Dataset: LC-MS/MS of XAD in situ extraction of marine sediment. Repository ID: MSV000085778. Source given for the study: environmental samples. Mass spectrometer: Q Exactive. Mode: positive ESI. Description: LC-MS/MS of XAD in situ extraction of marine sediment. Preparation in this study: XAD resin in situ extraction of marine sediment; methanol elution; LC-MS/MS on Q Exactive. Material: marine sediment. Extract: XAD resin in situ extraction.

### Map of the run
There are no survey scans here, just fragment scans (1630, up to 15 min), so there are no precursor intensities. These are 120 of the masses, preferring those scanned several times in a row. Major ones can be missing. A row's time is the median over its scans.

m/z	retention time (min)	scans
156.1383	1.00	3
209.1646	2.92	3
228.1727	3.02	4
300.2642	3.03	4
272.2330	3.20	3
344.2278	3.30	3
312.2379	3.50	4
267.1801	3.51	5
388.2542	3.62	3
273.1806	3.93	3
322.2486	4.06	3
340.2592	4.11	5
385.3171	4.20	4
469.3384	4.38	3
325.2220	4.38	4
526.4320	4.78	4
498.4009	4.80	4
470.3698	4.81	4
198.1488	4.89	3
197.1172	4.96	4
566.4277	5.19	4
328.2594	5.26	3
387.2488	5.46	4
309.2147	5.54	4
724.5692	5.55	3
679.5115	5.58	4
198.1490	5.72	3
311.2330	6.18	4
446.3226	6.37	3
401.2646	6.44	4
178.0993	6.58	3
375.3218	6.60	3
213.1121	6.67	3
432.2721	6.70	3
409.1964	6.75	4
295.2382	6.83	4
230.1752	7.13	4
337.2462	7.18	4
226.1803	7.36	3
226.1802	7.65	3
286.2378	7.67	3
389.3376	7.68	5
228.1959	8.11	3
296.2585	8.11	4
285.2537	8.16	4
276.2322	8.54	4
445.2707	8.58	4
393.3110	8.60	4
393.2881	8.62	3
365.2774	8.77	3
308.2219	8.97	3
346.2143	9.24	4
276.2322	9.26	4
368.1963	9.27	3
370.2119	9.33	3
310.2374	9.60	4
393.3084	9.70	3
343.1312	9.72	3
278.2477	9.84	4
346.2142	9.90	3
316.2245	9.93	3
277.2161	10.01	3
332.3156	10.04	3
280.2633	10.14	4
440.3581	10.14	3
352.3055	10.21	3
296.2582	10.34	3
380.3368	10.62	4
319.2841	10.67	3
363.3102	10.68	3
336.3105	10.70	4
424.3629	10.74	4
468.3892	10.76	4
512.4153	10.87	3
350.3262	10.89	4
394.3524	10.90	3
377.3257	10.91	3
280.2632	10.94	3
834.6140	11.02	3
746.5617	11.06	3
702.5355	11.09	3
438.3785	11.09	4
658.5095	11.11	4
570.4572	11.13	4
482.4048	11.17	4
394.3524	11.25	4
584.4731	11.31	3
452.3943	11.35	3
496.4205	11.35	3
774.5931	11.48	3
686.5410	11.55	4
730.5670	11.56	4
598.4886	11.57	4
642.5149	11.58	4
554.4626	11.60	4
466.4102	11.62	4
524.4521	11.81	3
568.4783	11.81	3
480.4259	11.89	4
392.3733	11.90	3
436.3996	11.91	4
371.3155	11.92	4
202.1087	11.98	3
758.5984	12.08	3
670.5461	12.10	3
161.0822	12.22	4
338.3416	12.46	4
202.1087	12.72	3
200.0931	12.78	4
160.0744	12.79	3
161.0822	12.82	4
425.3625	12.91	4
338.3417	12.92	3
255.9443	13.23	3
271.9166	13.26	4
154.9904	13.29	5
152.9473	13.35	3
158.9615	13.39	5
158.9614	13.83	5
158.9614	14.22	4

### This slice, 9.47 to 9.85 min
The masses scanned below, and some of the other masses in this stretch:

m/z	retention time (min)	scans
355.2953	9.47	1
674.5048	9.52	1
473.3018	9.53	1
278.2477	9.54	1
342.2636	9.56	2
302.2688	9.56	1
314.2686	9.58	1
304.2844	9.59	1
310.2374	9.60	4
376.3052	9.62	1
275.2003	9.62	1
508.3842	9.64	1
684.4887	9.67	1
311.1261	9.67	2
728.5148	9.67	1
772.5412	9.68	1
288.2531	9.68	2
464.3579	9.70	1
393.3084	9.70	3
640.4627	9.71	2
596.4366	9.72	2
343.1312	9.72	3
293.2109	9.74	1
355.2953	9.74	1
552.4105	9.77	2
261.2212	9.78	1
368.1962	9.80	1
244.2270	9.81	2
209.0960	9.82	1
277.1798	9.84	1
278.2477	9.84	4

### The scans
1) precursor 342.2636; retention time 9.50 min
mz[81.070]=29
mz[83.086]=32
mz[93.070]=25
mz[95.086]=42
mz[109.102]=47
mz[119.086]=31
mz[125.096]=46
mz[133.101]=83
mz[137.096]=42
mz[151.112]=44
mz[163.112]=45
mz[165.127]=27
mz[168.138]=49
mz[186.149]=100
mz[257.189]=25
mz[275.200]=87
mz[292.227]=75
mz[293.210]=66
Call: The ion is C19H36NO4+. Estimated probability 1.00.
Peak assignments: m/z 81.070 C6H9+ | m/z 83.086 C6H11+ | m/z 93.070 C7H9+ | m/z 95.086 C7H11+ | m/z 109.102 C8H13+ | m/z 119.086 C9H11+ | m/z 125.096 C8H13O+ | m/z 133.101 C10H13+ | m/z 137.096 C9H13O+ | m/z 151.112 C10H15O+ | m/z 163.112 C11H15O+ | m/z 165.127 C11H17O+ | m/z 168.138 C10H18NO+ | m/z 186.149 C10H20NO2+ | m/z 275.200 C18H27O2+

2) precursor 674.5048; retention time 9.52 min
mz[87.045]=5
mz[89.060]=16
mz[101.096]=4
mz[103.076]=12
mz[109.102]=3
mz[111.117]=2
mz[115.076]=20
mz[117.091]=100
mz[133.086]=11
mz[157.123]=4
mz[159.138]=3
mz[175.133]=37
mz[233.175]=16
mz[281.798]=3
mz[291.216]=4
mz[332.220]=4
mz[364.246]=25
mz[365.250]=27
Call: [M+NH4]+ of C33H68O12; best candidate, uncertain: PPG (11), CC(O)COC(C)COC(C)COC(C)COC(C)COC(C)COC(C)COC(C)COC(C)COC(C)COC(C)CO. Estimated probability 0.67. Class: Organooxygen compounds.
Peak assignments: m/z 87.045 C4H7O2+ | m/z 89.060 C4H9O2+ | m/z 103.076 C5H11O2+ | m/z 115.076 C6H11O2+ | m/z 117.091 C6H13O2+ | m/z 133.086 C6H13O3+ | m/z 175.133 C9H19O3+ | m/z 233.175 C12H25O4+
Ranked candidates for C33H68O12 [M+NH4]+: 0.67 PPG (11), CC(O)COC(C)COC(C)COC(C)COC(C)COC(C)COC(C)COC(C)COC(C)COC(C)COC(C)CO | 0.33 other

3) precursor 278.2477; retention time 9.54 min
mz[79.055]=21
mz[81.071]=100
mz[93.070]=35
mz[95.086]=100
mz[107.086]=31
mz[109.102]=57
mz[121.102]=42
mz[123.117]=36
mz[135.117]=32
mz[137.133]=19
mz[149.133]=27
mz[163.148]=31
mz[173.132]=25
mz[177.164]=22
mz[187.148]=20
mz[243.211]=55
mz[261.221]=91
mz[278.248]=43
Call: The ion is C18H32NO+. Estimated probability 0.96.
Peak assignments: m/z 79.055 C6H7+ | m/z 81.071 C6H9+ | m/z 93.070 C7H9+ | m/z 95.086 C7H11+ | m/z 107.086 C8H11+ | m/z 109.102 C8H13+ | m/z 121.102 C9H13+ | m/z 123.117 C9H15+ | m/z 135.117 C10H15+ | m/z 137.133 C10H17+ | m/z 149.133 C11H17+ | m/z 163.148 C12H19+ | m/z 177.164 C13H21+ | m/z 243.211 C18H27+ (loss of H2O + NH3) | m/z 261.221 C18H29O+ (loss of NH3) | m/z 278.248 precursor

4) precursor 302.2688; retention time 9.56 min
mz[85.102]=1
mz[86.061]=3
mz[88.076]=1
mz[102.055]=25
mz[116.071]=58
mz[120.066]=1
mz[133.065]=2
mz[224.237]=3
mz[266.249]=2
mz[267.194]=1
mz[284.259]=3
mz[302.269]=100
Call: [M+H]+ of C17H35NO3; probably CCCCCCCCCCCCCNC(C(=O)O)C(C)O or a near isomer. Estimated probability 0.72.
Peak assignments: m/z 86.061 C4H8NO+ | m/z 102.055 C4H8NO2+ | m/z 116.071 C5H10NO2+ | m/z 224.237 C15H30N+ (loss of C2H6O3) | m/z 284.259 C17H34NO2+ (loss of H2O) | m/z 302.269 precursor

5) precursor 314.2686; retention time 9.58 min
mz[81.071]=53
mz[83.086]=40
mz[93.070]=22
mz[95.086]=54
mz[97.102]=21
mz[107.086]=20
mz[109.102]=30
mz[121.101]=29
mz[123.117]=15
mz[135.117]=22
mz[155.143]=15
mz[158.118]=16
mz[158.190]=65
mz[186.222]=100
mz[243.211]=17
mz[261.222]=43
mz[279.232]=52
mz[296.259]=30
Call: The ion is C18H36NO3+. Estimated probability 0.99.
Peak assignments: m/z 81.071 C6H9+ | m/z 83.086 C6H11+ | m/z 93.070 C7H9+ | m/z 95.086 C7H11+ | m/z 97.102 C7H13+ | m/z 107.086 C8H11+ | m/z 109.102 C8H13+ | m/z 121.101 C9H13+ | m/z 123.117 C9H15+ | m/z 135.117 C10H15+ | m/z 155.143 C10H19O+ | m/z 158.118 C8H16NO2+ | m/z 158.190 C10H24N+ | m/z 186.222 C12H28N+ | m/z 243.211 C18H27+ | m/z 261.222 C18H29O+ (loss of 2 H2O + NH3) | m/z 279.232 C18H31O2+ (loss of H2O + NH3) | m/z 296.259 C18H34NO2+ (loss of H2O)

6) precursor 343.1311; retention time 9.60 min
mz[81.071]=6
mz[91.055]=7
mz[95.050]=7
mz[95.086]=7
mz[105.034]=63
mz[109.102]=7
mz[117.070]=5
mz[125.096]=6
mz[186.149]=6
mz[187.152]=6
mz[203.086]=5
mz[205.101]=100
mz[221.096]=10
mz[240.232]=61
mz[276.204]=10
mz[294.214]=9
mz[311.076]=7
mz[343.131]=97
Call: By mass alone: 125.096 C8H13O+, 109.102 C8H13+, 95.086 C7H11+, 95.050 C6H7O+, 91.055 C7H7+, 81.071 C6H9+.

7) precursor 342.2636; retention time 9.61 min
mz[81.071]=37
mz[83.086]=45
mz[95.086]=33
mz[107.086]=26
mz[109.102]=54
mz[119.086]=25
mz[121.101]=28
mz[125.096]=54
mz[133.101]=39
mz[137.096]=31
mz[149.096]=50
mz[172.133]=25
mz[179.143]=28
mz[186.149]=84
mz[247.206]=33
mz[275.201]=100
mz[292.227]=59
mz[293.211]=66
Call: The ion is C19H36NO4+. Estimated probability 1.00.
Peak assignments: m/z 81.071 C6H9+ | m/z 83.086 C6H11+ | m/z 95.086 C7H11+ | m/z 107.086 C8H11+ | m/z 109.102 C8H13+ | m/z 119.086 C9H11+ | m/z 121.101 C9H13+ | m/z 125.096 C8H13O+ | m/z 133.101 C10H13+ | m/z 137.096 C9H13O+ | m/z 149.096 C10H13O+ | m/z 172.133 C9H18NO2+ | m/z 179.143 C12H19O+ | m/z 186.149 C10H20NO2+ | m/z 247.206 C17H27O+ | m/z 275.201 C18H27O2+ | m/z 292.227 C18H30NO2+

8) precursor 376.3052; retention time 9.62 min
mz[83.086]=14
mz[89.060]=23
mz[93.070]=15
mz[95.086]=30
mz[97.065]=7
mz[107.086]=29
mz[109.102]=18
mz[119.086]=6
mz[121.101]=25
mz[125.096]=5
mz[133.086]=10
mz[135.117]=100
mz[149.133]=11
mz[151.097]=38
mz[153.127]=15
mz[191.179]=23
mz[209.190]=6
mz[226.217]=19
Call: Likely formula C20H38O5 ([M+NH4]+, ion C20H42NO5+). Estimated probability 0.89.
Peak assignments: m/z 83.086 C6H11+ | m/z 93.070 C7H9+ | m/z 95.086 C7H11+ | m/z 97.065 C6H9O+ | m/z 107.086 C8H11+ | m/z 109.102 C8H13+ | m/z 119.086 C9H11+ | m/z 121.101 C9H13+ | m/z 125.096 C8H13O+ | m/z 135.117 C10H15+ | m/z 149.133 C11H17+ | m/z 151.097 C6H15O4+ | m/z 153.127 C10H17O+ | m/z 191.179 C14H23+ | m/z 226.217 C14H28NO+

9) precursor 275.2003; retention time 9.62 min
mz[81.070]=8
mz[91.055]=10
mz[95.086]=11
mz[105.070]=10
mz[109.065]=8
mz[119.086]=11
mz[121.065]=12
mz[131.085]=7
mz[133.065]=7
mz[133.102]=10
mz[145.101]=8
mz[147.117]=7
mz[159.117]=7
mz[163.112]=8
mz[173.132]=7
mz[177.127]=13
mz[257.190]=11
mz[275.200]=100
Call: The ion is C18H27O2+. Estimated probability 1.00.
Peak assignments: m/z 81.070 C6H9+ | m/z 91.055 C7H7+ | m/z 95.086 C7H11+ | m/z 105.070 C8H9+ | m/z 109.065 C7H9O+ | m/z 119.086 C9H11+ | m/z 121.065 C8H9O+ | m/z 131.085 C10H11+ | m/z 133.065 C9H9O+ | m/z 133.102 C10H13+ | m/z 145.101 C11H13+ | m/z 147.117 C11H15+ | m/z 159.117 C12H15+ | m/z 163.112 C11H15O+ | m/z 177.127 C12H17O+ (loss of C6H10O) | m/z 257.190 C18H25O+ (loss of H2O) | m/z 275.200 precursor

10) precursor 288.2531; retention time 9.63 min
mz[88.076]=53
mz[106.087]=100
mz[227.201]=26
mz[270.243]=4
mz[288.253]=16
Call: [M+H]+ of C16H33NO3: Lauryl diethanolamide, CCCCCCCCCCCC(=O)N(CCO)CCO, or an isomer much like it. Estimated probability 0.99. Class: Fatty Acyls.
Peak assignments: m/z 88.076 C4H10NO+ | m/z 106.087 C4H12NO2+ | m/z 227.201 C14H27O2+ (loss of C2H7NO) | m/z 270.243 C16H32NO2+ (loss of H2O) | m/z 288.253 precursor
Ranked candidates for C16H33NO3 [M+H]+: 0.16 Lauryl diethanolamide, CCCCCCCCCCCC(=O)N(CCO)CCO | 0.84 other

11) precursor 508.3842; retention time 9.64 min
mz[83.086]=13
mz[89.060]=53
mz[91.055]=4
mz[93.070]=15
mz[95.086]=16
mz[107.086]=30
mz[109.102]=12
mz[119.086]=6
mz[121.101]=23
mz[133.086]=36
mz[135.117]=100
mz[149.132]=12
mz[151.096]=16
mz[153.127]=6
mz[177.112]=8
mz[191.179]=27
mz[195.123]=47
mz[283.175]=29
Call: Likely formula C26H50O8 ([M+NH4]+, ion C26H54NO8+). Estimated probability 0.77.
Peak assignments: m/z 83.086 C6H11+ | m/z 89.060 C4H9O2+ | m/z 93.070 C7H9+ | m/z 95.086 C7H11+ | m/z 107.086 C8H11+ | m/z 109.102 C8H13+ | m/z 119.086 C9H11+ | m/z 121.101 C9H13+ | m/z 133.086 C6H13O3+ | m/z 135.117 C10H15+ | m/z 149.132 C11H17+ | m/z 151.096 C6H15O4+ | m/z 153.127 C10H17O+ | m/z 177.112 C8H17O4+ | m/z 191.179 C14H23+ | m/z 195.123 C8H19O5+ | m/z 283.175 C12H27O7+

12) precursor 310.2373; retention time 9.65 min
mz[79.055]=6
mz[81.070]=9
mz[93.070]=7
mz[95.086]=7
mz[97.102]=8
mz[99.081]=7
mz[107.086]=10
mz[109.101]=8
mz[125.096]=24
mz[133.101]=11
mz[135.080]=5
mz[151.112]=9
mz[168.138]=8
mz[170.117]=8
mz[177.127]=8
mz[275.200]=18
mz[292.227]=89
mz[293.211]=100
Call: The ion is C18H32NO3+. This scan alone may not settle the call.

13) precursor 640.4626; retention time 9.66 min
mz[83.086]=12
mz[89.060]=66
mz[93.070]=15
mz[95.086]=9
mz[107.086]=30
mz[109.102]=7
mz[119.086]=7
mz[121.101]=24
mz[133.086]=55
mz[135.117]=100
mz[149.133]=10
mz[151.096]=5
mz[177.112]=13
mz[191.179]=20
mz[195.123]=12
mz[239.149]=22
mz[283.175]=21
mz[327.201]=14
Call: Tentative composition C32H66NO11+. The call may need more than this one scan. Estimated probability 0.79.
Peak assignments: m/z 83.086 C6H11+ | m/z 89.060 C4H9O2+ | m/z 93.070 C7H9+ | m/z 95.086 C7H11+ | m/z 107.086 C8H11+ | m/z 109.102 C8H13+ | m/z 119.086 C9H11+ | m/z 121.101 C9H13+ | m/z 133.086 C6H13O3+ | m/z 135.117 C10H15+ | m/z 149.133 C11H17+ | m/z 151.096 C6H15O4+ | m/z 177.112 C8H17O4+ | m/z 191.179 C14H23+ | m/z 195.123 C8H19O5+ | m/z 239.149 C10H23O6+ | m/z 283.175 C12H27O7+ | m/z 327.201 C14H31O8+

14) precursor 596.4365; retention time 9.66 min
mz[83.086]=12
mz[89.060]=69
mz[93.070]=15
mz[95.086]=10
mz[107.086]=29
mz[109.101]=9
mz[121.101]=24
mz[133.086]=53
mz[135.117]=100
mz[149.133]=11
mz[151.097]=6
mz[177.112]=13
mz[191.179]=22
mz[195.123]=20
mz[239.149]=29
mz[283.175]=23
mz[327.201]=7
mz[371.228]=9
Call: Tentative composition C30H62NO10+. Estimated probability 0.52.
Peak assignments: m/z 83.086 C6H11+ | m/z 89.060 C4H9O2+ | m/z 93.070 C7H9+ | m/z 95.086 C7H11+ | m/z 107.086 C8H11+ | m/z 109.101 C8H13+ | m/z 121.101 C9H13+ | m/z 133.086 C6H13O3+ | m/z 135.117 C10H15+ | m/z 149.133 C11H17+ | m/z 151.097 C6H15O4+ | m/z 177.112 C8H17O4+ | m/z 191.179 C14H23+ | m/z 195.123 C8H19O5+ | m/z 239.149 C10H23O6+ | m/z 283.175 C12H27O7+ | m/z 327.201 C14H31O8+ | m/z 371.228 C16H35O9+

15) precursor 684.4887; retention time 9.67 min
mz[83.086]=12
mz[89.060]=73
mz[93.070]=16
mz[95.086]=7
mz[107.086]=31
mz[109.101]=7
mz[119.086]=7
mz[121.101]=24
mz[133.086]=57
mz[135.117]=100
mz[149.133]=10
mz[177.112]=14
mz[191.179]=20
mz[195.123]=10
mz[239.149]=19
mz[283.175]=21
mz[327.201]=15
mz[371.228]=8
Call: Tentative composition C34H70NO12+. Estimated probability 0.70.
Peak assignments: m/z 83.086 C6H11+ | m/z 89.060 C4H9O2+ | m/z 93.070 C7H9+ | m/z 95.086 C7H11+ | m/z 107.086 C8H11+ | m/z 109.101 C8H13+ | m/z 119.086 C9H11+ | m/z 121.101 C9H13+ | m/z 133.086 C6H13O3+ | m/z 135.117 C10H15+ | m/z 149.133 C11H17+ | m/z 177.112 C8H17O4+ | m/z 191.179 C14H23+ | m/z 195.123 C8H19O5+ | m/z 239.149 C10H23O6+ | m/z 283.175 C12H27O7+ | m/z 327.201 C14H31O8+ | m/z 371.228 C16H35O9+
Ranked candidates for C34H66O12 [M+NH4]+: 0.38 CC(C)CC(C)(C#CC(C)(CC(C)C)OCCOCCOCCOCCOCCO)OCCOCCOCCOCCOCCO | 0.62 other

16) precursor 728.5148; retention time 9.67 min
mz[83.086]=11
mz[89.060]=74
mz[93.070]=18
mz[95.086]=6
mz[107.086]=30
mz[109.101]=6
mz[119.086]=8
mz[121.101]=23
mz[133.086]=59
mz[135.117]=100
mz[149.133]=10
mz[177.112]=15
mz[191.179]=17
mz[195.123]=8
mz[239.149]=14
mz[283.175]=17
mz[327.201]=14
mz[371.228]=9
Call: Tentative composition C36H74NO13+. The call may need more than this one scan. Estimated probability 0.71.
Peak assignments: m/z 83.086 C6H11+ | m/z 89.060 C4H9O2+ | m/z 93.070 C7H9+ | m/z 95.086 C7H11+ | m/z 107.086 C8H11+ | m/z 109.101 C8H13+ | m/z 119.086 C9H11+ | m/z 121.101 C9H13+ | m/z 133.086 C6H13O3+ | m/z 135.117 C10H15+ | m/z 149.133 C11H17+ | m/z 177.112 C8H17O4+ | m/z 191.179 C14H23+ | m/z 195.123 C8H19O5+ | m/z 239.149 C10H23O6+ | m/z 283.175 C12H27O7+ | m/z 327.201 C14H31O8+ | m/z 371.228 C16H35O9+
Ranked candidates for C36H70O13 [M+NH4]+: 0.10 CCCCCCCCCC(=O)OCCOCCOCCOCCOCCOCCOCCOCCOCCOCCOC(=O)CCCCC | 0.07 CCCCC(CC)C(=O)OCCOCCOCCOCCOCCOCCOCCOCCOCCOCCOC(=O)C(CC)CCCC | 0.04 CCCCCCCC(=O)OCCOCCOCCOCCOCCOCCOCCOCCOCCOCCOC(=O)C(CC)CCCC | 0.79 other

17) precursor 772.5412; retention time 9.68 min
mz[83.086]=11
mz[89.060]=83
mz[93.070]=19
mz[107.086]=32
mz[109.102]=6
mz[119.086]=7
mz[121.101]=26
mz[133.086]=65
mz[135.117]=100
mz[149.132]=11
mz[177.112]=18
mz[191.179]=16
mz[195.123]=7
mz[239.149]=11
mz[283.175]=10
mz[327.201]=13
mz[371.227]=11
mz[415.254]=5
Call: Tentative composition C38H78NO14+. The call may need more than this one scan. Estimated probability 0.69.
Peak assignments: m/z 83.086 C6H11+ | m/z 89.060 C4H9O2+ | m/z 93.070 C7H9+ | m/z 107.086 C8H11+ | m/z 109.102 C8H13+ | m/z 119.086 C9H11+ | m/z 121.101 C9H13+ | m/z 133.086 C6H13O3+ | m/z 135.117 C10H15+ | m/z 149.132 C11H17+ | m/z 177.112 C8H17O4+ | m/z 191.179 C14H23+ | m/z 195.123 C8H19O5+ | m/z 239.149 C10H23O6+ | m/z 283.175 C12H27O7+ | m/z 327.201 C14H31O8+ | m/z 371.227 C16H35O9+ | m/z 415.254 C18H39O10+

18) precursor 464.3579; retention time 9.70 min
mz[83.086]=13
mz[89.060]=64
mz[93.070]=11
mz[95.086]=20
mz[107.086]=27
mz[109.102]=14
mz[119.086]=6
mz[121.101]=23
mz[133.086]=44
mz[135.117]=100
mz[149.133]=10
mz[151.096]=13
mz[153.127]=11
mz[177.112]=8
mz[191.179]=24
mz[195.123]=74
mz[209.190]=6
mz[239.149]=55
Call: Tentative formulas, best first: C24H50NO7+ 0.85. The first would be C24H46O7 as [M+NH4]+. Assuming C24H50NO7+: fragment formulas: 239.149 C10H23O6+, 209.190 C14H25O+, 195.123 C8H19O5+, 191.179 C14H23+, 153.127 C10H17O+, 151.096 C6H15O4+, 149.133 C11H17+, 135.117 C10H15+, 121.101 C9H13+, 119.086 C9H11+, 109.102 C8H13+, 107.086 C8H11+, 95.086 C7H11+, 93.070 C7H9+, 83.086 C6H11+.

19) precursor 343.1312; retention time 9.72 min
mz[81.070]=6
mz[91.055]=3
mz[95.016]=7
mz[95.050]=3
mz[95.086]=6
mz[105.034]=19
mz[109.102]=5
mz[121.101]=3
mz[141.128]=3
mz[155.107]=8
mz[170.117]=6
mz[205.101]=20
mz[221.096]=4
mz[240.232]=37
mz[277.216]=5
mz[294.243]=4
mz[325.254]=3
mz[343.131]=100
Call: By mass alone: 155.107 C9H15O2+, 141.128 C9H17O+, 121.101 C9H13+, 109.102 C8H13+, 95.086 C7H11+, 95.050 C6H7O+, 91.055 C7H7+, 81.070 C6H9+.

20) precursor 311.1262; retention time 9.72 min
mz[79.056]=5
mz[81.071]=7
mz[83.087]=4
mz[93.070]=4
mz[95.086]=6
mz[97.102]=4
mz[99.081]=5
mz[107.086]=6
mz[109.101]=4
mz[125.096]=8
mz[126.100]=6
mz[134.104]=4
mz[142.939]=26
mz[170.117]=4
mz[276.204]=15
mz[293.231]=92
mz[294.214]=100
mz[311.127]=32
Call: By mass alone: 125.096 C8H13O+, 107.086 C8H11+, 95.086 C7H11+.

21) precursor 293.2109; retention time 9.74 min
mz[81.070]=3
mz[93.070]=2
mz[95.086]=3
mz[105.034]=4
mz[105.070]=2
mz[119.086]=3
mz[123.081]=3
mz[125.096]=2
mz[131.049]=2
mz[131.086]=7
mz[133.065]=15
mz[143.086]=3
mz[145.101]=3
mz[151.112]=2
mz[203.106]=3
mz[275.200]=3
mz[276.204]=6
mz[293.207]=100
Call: By mass alone: 131.086 C10H11+, 125.096 C8H13O+, 123.081 C8H11O+, 119.086 C9H11+, 105.070 C8H9+, 95.086 C7H11+, 93.070 C7H9+, 81.070 C6H9+.

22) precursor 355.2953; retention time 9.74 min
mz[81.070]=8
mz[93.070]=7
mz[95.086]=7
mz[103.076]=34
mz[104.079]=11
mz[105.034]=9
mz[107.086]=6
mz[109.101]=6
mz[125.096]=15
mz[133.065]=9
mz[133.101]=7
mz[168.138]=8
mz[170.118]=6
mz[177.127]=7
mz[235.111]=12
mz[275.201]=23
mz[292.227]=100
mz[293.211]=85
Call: By mass alone: 170.118 C9H16NO2+, 168.138 C10H18NO+, 133.101 C10H13+, 125.096 C8H13O+, 109.101 C8H13+, 107.086 C8H11+, 103.076 C5H11O2+, 95.086 C7H11+, 93.070 C7H9+, 81.070 C6H9+. Tentative formulas, best first: C20H39N2O3+ 0.36.

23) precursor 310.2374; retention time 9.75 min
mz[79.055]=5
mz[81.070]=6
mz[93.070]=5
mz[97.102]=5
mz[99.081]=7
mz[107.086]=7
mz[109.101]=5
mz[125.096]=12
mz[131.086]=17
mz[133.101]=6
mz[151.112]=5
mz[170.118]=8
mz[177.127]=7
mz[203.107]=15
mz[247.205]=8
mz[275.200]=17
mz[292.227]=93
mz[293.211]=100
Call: Tentative composition C18H32NO3+. This ion alone may not settle the call. Estimated probability 0.83.
Peak assignments: m/z 79.055 C6H7+ | m/z 81.070 C6H9+ | m/z 93.070 C7H9+ | m/z 97.102 C7H13+ | m/z 99.081 C6H11O+ | m/z 107.086 C8H11+ | m/z 109.101 C8H13+ | m/z 125.096 C8H13O+ | m/z 131.086 C10H11+ | m/z 133.101 C10H13+ | m/z 151.112 C10H15O+ | m/z 170.118 C9H16NO2+ | m/z 177.127 C12H17O+ | m/z 247.205 C17H27O+ (loss of CH5NO2) | m/z 275.200 C18H27O2+ (loss of H2O + NH3) | m/z 292.227 C18H30NO2+ (loss of H2O)

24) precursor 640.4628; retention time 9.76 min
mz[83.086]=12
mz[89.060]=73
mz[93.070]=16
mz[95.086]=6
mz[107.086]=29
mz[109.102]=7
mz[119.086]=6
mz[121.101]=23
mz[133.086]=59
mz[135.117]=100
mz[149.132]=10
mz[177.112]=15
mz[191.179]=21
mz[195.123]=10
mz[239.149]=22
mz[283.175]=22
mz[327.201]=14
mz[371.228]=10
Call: Tentative composition C32H66NO11+. The call may need more than this one scan. Estimated probability 0.79.
Peak assignments: m/z 83.086 C6H11+ | m/z 89.060 C4H9O2+ | m/z 93.070 C7H9+ | m/z 95.086 C7H11+ | m/z 107.086 C8H11+ | m/z 109.102 C8H13+ | m/z 119.086 C9H11+ | m/z 121.101 C9H13+ | m/z 133.086 C6H13O3+ | m/z 135.117 C10H15+ | m/z 149.132 C11H17+ | m/z 177.112 C8H17O4+ | m/z 191.179 C14H23+ | m/z 195.123 C8H19O5+ | m/z 239.149 C10H23O6+ | m/z 283.175 C12H27O7+ | m/z 327.201 C14H31O8+ | m/z 371.228 C16H35O9+

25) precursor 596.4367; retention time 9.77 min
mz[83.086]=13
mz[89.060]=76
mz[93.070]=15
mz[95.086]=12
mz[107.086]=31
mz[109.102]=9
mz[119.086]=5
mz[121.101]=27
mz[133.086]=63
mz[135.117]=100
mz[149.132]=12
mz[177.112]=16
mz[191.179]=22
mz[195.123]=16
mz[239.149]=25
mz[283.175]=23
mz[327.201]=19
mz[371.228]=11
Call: Tentative composition C30H62NO10+. Estimated probability 0.52.
Peak assignments: m/z 83.086 C6H11+ | m/z 89.060 C4H9O2+ | m/z 93.070 C7H9+ | m/z 95.086 C7H11+ | m/z 107.086 C8H11+ | m/z 109.102 C8H13+ | m/z 119.086 C9H11+ | m/z 121.101 C9H13+ | m/z 133.086 C6H13O3+ | m/z 135.117 C10H15+ | m/z 149.132 C11H17+ | m/z 177.112 C8H17O4+ | m/z 191.179 C14H23+ | m/z 195.123 C8H19O5+ | m/z 239.149 C10H23O6+ | m/z 283.175 C12H27O7+ | m/z 371.228 C16H35O9+

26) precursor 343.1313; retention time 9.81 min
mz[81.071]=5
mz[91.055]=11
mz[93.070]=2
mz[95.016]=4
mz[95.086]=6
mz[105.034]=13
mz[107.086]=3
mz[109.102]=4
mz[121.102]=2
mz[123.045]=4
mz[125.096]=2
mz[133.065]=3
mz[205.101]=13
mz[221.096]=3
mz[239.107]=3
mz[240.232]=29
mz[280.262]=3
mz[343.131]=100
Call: By mass alone: 125.096 C8H13O+, 123.045 C7H7O2+, 121.102 C9H13+, 109.102 C8H13+, 107.086 C8H11+, 95.086 C7H11+, 93.070 C7H9+, 91.055 C7H7+, 81.071 C6H9+. Possible markers: 91.055 (benzyl or tropylium).

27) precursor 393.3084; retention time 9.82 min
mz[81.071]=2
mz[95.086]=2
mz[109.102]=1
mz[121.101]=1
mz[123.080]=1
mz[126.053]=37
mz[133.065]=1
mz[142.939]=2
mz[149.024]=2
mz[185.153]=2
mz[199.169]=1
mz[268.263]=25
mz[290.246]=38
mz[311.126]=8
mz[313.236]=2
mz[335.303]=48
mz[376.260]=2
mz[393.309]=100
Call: [M+Na]+ of C21H42N2O3; probably Myristamidopropyl betaine, CCCCCCCCCCCCCC(=O)NCCC[N+](C)(C)CC(=O)[O-] or a near isomer. Estimated probability 0.72. Class: Carboxylic acids and derivatives.
Peak assignments: m/z 126.053 C4H9NNaO2+ | m/z 185.153 C11H21O2+ | m/z 268.263 C17H34NO+ | m/z 290.246 C17H33NNaO+ | m/z 335.303 C19H40N2NaO+ (loss of C2H2O2) | m/z 393.309 precursor

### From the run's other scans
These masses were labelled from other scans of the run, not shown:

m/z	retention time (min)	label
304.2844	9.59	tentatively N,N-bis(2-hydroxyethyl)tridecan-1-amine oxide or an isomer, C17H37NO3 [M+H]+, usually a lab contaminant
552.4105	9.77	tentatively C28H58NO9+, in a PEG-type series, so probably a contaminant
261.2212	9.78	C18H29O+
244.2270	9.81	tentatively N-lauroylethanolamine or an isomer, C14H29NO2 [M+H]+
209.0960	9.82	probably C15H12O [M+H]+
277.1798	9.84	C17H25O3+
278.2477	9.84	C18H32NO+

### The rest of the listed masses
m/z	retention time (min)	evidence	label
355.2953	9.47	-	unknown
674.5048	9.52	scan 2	tentatively PPG (11), C33H68O12 [M+NH4]+, usually a lab contaminant
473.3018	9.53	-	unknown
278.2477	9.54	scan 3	C18H32NO+
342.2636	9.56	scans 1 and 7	C19H36NO4+
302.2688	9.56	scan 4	likely CCCCCCCCCCCCCNC(C(=O)O)C(C)O or an isomer, C17H35NO3 [M+H]+
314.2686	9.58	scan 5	C18H36NO3+
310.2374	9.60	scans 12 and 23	probably C18H32NO3+
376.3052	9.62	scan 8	probably C20H38O5 [M+NH4]+
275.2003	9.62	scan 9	C18H27O2+
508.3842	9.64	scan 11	probably C26H50O8 [M+NH4]+, in a PEG-type series, so probably a contaminant
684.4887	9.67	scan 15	tentatively C34H70NO12+, in a PEG-type series, so probably a contaminant
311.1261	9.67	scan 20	unknown
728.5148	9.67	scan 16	tentatively C36H74NO13+, in a PEG-type series, so probably a contaminant
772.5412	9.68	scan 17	tentatively C38H78NO14+, in a PEG-type series, so probably a contaminant
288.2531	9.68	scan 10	Lauryl diethanolamide or an isomer, C16H33NO3 [M+H]+, usually a lab contaminant
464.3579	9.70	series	likely a PEG-type polymer or detergent, one of a series with steps of C2H4O
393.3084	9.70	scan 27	likely Myristamidopropyl betaine or an isomer, C21H42N2O3 [M+Na]+, usually a lab contaminant
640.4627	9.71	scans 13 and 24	tentatively C32H66NO11+, in a PEG-type series, so probably a contaminant
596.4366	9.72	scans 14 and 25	tentatively C30H62NO10+, in a PEG-type series, so probably a contaminant
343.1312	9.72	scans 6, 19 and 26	unknown
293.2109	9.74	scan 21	unknown
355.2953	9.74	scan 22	unknown
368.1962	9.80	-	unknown